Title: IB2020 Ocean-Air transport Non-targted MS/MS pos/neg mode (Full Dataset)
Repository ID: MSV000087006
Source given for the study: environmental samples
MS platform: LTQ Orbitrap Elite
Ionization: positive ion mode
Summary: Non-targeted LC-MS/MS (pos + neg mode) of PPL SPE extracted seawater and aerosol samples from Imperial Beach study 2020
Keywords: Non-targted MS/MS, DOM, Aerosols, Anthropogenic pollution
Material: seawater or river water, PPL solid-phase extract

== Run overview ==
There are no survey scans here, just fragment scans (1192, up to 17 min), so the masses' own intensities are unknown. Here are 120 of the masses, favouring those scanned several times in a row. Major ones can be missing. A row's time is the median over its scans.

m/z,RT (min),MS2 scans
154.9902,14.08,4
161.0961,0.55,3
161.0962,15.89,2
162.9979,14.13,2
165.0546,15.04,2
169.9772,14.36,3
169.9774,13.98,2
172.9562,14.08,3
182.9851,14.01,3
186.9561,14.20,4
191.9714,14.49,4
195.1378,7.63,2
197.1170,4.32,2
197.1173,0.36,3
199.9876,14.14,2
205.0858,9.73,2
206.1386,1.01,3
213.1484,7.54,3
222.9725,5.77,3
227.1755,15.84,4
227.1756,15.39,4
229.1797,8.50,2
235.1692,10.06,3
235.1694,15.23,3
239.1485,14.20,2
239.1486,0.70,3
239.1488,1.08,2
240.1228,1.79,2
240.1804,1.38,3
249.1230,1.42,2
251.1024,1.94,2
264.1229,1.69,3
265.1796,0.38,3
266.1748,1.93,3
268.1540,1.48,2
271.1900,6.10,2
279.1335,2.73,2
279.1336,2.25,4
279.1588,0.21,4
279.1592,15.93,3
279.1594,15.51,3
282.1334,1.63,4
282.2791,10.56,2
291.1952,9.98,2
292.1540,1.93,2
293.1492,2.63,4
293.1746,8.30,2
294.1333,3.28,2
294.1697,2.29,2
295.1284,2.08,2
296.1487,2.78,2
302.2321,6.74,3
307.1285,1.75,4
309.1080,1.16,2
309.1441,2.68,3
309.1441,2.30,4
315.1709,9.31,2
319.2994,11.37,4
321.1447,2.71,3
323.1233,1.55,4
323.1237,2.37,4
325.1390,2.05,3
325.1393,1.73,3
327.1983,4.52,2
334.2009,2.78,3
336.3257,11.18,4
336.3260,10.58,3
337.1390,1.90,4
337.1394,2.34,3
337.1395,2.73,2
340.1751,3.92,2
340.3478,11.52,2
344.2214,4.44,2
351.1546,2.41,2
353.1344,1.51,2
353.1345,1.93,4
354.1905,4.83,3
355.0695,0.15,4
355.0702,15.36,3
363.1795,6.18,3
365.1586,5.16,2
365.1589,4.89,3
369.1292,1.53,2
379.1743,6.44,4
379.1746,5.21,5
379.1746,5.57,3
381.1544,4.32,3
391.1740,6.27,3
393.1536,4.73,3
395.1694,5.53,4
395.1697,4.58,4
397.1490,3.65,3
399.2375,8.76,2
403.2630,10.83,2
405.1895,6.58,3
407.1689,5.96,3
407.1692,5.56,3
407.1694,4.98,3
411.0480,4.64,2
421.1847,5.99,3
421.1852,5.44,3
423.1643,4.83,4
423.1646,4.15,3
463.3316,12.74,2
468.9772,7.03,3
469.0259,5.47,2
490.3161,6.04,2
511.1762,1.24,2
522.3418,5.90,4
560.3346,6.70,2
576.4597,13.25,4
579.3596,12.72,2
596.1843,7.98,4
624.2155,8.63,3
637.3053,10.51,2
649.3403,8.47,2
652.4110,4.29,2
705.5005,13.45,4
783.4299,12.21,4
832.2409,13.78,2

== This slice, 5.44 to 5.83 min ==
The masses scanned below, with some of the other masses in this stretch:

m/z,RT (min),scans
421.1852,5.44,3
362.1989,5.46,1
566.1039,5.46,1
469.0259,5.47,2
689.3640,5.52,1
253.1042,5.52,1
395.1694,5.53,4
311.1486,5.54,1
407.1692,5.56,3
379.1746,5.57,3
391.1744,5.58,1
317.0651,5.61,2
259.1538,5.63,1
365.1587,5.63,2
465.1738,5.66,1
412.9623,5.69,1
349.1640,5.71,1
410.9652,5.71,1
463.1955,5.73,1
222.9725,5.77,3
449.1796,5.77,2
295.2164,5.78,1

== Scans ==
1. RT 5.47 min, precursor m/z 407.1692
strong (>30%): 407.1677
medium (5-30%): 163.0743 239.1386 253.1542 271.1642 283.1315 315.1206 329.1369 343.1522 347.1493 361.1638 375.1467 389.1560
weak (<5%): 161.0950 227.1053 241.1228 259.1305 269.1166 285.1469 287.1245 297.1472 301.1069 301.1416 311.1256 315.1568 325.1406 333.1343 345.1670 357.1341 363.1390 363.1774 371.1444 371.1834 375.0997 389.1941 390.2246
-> Tentative composition C21H27O8+.

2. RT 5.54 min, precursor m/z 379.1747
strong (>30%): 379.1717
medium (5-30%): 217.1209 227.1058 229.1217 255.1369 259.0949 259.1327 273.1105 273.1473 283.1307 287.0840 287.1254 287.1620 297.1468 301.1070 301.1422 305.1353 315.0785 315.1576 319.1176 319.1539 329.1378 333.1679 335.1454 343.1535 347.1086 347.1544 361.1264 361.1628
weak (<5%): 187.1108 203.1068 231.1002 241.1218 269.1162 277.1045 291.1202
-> Ion C20H27O7+, likely [M+H]+ of C20H26O7; structure open. Confidence 0.94.
Fragment ions: m/z 379.1717 C20H27O7+ (precursor) | m/z 361.1628 C20H25O6+ loss of H2O | m/z 343.1535 C20H23O5+ loss of 2 H2O | m/z 333.1679 C19H25O5+ loss of CH2O2 | m/z 329.1378 C19H21O5+ | m/z 315.1576 C19H23O4+ loss of CH2O2 + H2O | m/z 301.1422 C18H21O4+ loss of C2H6O3 | m/z 297.1468 C19H21O3+ | m/z 287.1620 C18H23O3+ loss of C2H4O4 | m/z 283.1307 C18H19O3+ | m/z 273.1473 C17H21O3+ | m/z 273.1105 C16H17O4+ | m/z 269.1162 C17H17O3+ | m/z 259.1327 C16H19O3+ | m/z 259.0949 C15H15O4+ | m/z 255.1369 C17H19O2+ | m/z 241.1218 C16H17O2+ | m/z 231.1002 C14H15O3+ | m/z 229.1217 C15H17O2+ | m/z 227.1058 C15H15O2+ | m/z 217.1209 C14H17O2+ | m/z 203.1068 C13H15O2+ | m/z 187.1108 C13H15O+

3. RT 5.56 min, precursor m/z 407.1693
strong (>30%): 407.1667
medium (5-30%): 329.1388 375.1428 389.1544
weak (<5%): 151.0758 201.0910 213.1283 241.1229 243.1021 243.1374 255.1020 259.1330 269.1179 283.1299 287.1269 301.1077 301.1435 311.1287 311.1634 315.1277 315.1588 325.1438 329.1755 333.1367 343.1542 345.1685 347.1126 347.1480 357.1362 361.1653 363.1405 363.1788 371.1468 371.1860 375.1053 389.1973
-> Tentative composition C21H27O8+.

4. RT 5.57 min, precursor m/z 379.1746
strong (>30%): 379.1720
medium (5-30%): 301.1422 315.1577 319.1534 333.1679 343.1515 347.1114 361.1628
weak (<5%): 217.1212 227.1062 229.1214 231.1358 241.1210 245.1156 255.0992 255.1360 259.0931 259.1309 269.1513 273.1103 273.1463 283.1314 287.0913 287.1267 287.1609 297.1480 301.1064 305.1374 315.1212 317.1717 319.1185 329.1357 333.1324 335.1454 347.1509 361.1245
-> Ion C20H27O7+, likely [M+H]+ of C20H26O7; structure open. Confidence 0.96.
Fragment ions: m/z 379.1720 C20H27O7+ (precursor) | m/z 361.1628 C20H25O6+ loss of H2O | m/z 333.1679 C19H25O5+ loss of CH2O2 | m/z 333.1324 C18H21O6+ loss of C2H6O | m/z 319.1534 C18H23O5+ loss of C2H4O2 | m/z 315.1577 C19H23O4+ loss of CH2O2 + H2O | m/z 315.1212 C18H19O5+ | m/z 305.1374 C17H21O5+ loss of C3H6O2 | m/z 301.1422 C18H21O4+ loss of C2H6O3 | m/z 301.1064 C17H17O5+ | m/z 297.1480 C19H21O3+ | m/z 287.1267 C17H19O4+ loss of C3H8O3 | m/z 283.1314 C18H19O3+ | m/z 273.1103 C16H17O4+ | m/z 259.1309 C16H19O3+ | m/z 255.1360 C17H19O2+ | m/z 245.1156 C15H17O3+ | m/z 241.1210 C16H17O2+ | m/z 229.1214 C15H17O2+ | m/z 227.1062 C15H15O2+ | m/z 217.1212 C14H17O2+

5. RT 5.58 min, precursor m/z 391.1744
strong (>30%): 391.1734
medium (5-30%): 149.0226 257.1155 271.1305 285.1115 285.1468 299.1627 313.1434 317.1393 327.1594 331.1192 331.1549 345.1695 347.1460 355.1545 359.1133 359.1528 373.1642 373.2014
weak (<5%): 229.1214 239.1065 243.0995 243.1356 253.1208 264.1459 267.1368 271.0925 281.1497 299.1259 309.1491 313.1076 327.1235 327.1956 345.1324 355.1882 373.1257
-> Ion C21H27O7+, likely [M+H]+ of C21H26O7; structure open.

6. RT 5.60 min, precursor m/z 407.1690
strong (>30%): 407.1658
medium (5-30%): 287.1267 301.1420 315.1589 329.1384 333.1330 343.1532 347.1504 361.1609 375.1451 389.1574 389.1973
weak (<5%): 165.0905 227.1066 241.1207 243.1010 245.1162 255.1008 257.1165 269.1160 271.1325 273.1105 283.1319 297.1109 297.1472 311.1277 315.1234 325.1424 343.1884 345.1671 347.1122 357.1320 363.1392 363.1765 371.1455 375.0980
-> Precursor loses H2O to 389.1574, 2 H2O to 371.1455, C6H10O5 to 245.1162. Small ions: 165.0905 C10H13O2+. Formula: undetermined. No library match.

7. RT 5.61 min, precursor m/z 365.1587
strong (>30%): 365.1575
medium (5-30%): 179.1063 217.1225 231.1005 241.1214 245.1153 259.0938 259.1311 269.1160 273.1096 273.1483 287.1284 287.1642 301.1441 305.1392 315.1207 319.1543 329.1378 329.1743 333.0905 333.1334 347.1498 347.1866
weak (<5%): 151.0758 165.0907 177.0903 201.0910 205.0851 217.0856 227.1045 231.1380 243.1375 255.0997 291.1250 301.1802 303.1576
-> Ion C19H25O7+, likely [M+H]+ of C19H24O7; structure open.

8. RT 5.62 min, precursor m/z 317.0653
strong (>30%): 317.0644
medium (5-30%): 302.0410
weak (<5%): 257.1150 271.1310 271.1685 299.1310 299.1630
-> Composition C16H13O7+; not identified further. Confidence 1.00. Likely class: Flavonoids.
Fragment ions: m/z 317.0644 C16H13O7+ (precursor) | m/z 302.0410 C15H10O7+•

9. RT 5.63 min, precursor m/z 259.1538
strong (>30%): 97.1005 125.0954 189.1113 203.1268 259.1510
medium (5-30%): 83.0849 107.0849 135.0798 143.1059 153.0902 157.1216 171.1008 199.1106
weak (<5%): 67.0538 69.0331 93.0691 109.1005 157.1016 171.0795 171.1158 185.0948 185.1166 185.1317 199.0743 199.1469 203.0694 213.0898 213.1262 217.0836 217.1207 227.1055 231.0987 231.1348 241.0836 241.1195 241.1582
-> Ion C13H23O5+, likely [M+H]+ of C13H22O5; structure open. Confidence 0.70.
Fragment ions: m/z 259.1510 C13H23O5+ (precursor) | m/z 203.1268 C10H19O4+ loss of C3H4O | m/z 189.1113 C9H17O4+ loss of C4H6O | m/z 171.1008 C9H15O3+ loss of C4H8O2 | m/z 157.1216 C9H17O2+ | m/z 153.0902 C9H13O2+ | m/z 143.1059 C8H15O2+ | m/z 135.0798 C9H11O+ | m/z 125.0954 C8H13O+ | m/z 107.0849 C8H11+ | m/z 97.1005 C7H13+ | m/z 83.0849 C6H11+

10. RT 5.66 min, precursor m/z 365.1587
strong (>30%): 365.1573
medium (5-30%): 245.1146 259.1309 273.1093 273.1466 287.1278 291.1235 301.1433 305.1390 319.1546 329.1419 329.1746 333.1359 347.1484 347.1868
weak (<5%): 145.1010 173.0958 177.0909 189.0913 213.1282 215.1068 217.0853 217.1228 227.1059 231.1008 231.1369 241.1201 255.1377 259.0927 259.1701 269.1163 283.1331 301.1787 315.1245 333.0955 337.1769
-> Ion C19H25O7+, likely [M+H]+ of C19H24O7; structure open.

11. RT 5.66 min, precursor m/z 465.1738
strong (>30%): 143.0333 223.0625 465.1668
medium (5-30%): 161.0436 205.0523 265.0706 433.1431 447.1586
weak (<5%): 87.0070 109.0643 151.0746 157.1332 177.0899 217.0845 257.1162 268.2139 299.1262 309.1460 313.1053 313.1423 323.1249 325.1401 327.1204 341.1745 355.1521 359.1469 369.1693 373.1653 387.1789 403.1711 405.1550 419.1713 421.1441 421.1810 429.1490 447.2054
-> Small ions: 161.0436 C6H9O5+, 157.1332 C8H17N2O+, 143.0333 C6H7O4+. Formula: undetermined. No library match.

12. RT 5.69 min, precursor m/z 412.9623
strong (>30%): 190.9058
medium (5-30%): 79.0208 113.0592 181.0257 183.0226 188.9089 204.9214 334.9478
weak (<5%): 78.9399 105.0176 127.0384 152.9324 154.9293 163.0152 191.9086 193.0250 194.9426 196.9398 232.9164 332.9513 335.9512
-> Likely inorganic or metal-containing ion. Confidence 0.80.

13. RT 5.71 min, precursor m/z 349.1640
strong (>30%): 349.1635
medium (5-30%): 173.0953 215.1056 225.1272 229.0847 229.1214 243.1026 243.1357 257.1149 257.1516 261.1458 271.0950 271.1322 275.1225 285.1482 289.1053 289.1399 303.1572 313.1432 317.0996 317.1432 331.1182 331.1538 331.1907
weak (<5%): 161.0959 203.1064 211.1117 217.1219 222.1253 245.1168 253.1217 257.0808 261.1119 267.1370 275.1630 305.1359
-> Ion C19H25O6+, likely [M+H]+ of C19H24O6; structure open.

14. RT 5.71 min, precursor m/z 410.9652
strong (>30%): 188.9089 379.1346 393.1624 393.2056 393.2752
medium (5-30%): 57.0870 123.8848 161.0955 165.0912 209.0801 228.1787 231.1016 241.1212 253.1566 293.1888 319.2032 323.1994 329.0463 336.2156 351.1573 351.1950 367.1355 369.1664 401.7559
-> Likely inorganic or metal-containing ion. This scan alone may not settle the call. Confidence 0.78.

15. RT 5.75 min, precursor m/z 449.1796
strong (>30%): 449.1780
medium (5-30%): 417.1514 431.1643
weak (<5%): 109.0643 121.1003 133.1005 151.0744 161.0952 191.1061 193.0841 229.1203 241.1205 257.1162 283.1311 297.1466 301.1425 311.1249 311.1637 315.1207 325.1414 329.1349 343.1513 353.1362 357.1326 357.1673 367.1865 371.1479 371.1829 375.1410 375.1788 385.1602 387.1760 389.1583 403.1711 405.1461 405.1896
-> Composition C23H29O9+; not identified further. This scan alone may not settle the call. Confidence 0.91.
Fragment ions: m/z 449.1780 C23H29O9+ (precursor) | m/z 405.1896 C22H29O7+ loss of CO2 | m/z 389.1583 C21H25O7+ loss of C2H4O2 | m/z 375.1788 C21H27O6+ loss of C2H2O3 | m/z 371.1829 C22H27O5+ loss of CH2O4 | m/z 371.1479 C21H23O6+ loss of C2H6O3 | m/z 357.1673 C21H25O5+ loss of C2H4O4 | m/z 357.1326 C20H21O6+ loss of C3H8O3 | m/z 353.1362 C21H21O5+ | m/z 325.1414 C20H21O4+ | m/z 315.1207 C18H19O5+ | m/z 311.1637 C20H23O3+ | m/z 301.1425 C18H21O4+ | m/z 297.1466 C19H21O3+ | m/z 283.1311 C18H19O3+ | m/z 257.1162 C16H17O3+ | m/z 241.1205 C16H17O2+ | m/z 191.1061 C12H15O2+ | m/z 161.0952 C11H13O+ | m/z 151.0744 C9H11O2+ | m/z 133.1005 C10H13+ | m/z 121.1003 C9H13+ | m/z 109.0643 C7H9O+

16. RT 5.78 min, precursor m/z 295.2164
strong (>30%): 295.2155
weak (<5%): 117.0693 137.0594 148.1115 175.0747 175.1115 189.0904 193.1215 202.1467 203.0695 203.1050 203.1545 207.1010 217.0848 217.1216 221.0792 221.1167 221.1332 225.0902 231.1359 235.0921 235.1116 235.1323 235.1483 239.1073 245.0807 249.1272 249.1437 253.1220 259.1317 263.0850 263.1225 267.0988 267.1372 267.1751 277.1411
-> The ion at 148.1115 would be the monomer if this is a proton-bound dimer. Small ions: 148.1115 C10H14N+, 117.0693 C9H9+. Formula: undetermined. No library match.

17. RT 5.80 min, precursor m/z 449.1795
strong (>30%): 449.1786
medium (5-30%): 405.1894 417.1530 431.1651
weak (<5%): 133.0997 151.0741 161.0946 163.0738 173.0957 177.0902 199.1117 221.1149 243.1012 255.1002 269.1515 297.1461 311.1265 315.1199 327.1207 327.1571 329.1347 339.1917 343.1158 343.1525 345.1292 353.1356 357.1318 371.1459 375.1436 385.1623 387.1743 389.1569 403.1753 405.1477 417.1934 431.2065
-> Tentative composition C23H29O9+. This scan alone may not settle the call. Confidence 0.88.
Fragment ions: m/z 449.1786 C23H29O9+ (precursor) | m/z 417.1530 C22H25O8+ loss of CH4O | m/z 405.1894 C22H29O7+ loss of CO2 | m/z 389.1569 C21H25O7+ loss of C2H4O2 | m/z 385.1623 C22H25O6+ loss of CH2O2 + H2O | m/z 357.1318 C20H21O6+ loss of C3H8O3 | m/z 343.1525 C20H23O5+ | m/z 343.1158 C19H19O6+ | m/z 327.1571 C20H23O4+ | m/z 327.1207 C19H19O5+ | m/z 311.1265 C19H19O4+ | m/z 269.1515 C18H21O2+ | m/z 255.1002 C16H15O3+ | m/z 243.1012 C15H15O3+ | m/z 199.1117 C14H15O+ | m/z 177.0902 C11H13O2+ | m/z 173.0957 C12H13O+ | m/z 163.0738 C10H11O2+ | m/z 161.0946 C11H13O+ | m/z 151.0741 C9H11O2+ | m/z 133.0997 C10H13+

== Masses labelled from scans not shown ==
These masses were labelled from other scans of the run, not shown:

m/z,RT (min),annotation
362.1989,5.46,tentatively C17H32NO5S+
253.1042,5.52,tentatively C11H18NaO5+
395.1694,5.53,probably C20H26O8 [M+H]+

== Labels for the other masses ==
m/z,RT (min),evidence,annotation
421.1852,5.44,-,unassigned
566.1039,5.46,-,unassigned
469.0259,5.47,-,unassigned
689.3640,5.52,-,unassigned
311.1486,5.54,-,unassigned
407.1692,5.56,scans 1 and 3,tentatively C21H27O8+
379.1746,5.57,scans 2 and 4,probably C20H26O7 [M+H]+
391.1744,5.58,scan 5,probably C21H26O7 [M+H]+
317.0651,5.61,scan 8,C16H13O7+
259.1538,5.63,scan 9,probably C13H22O5 [M+H]+
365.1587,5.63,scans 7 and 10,probably C19H24O7 [M+H]+
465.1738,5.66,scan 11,unassigned
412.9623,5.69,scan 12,probably an inorganic or metal-containing ion
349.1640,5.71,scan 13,probably C19H24O6 [M+H]+
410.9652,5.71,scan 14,probably an inorganic or metal-containing ion
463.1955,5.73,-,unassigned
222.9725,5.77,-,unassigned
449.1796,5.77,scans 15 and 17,probably C23H29O9+
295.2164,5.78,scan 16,unassigned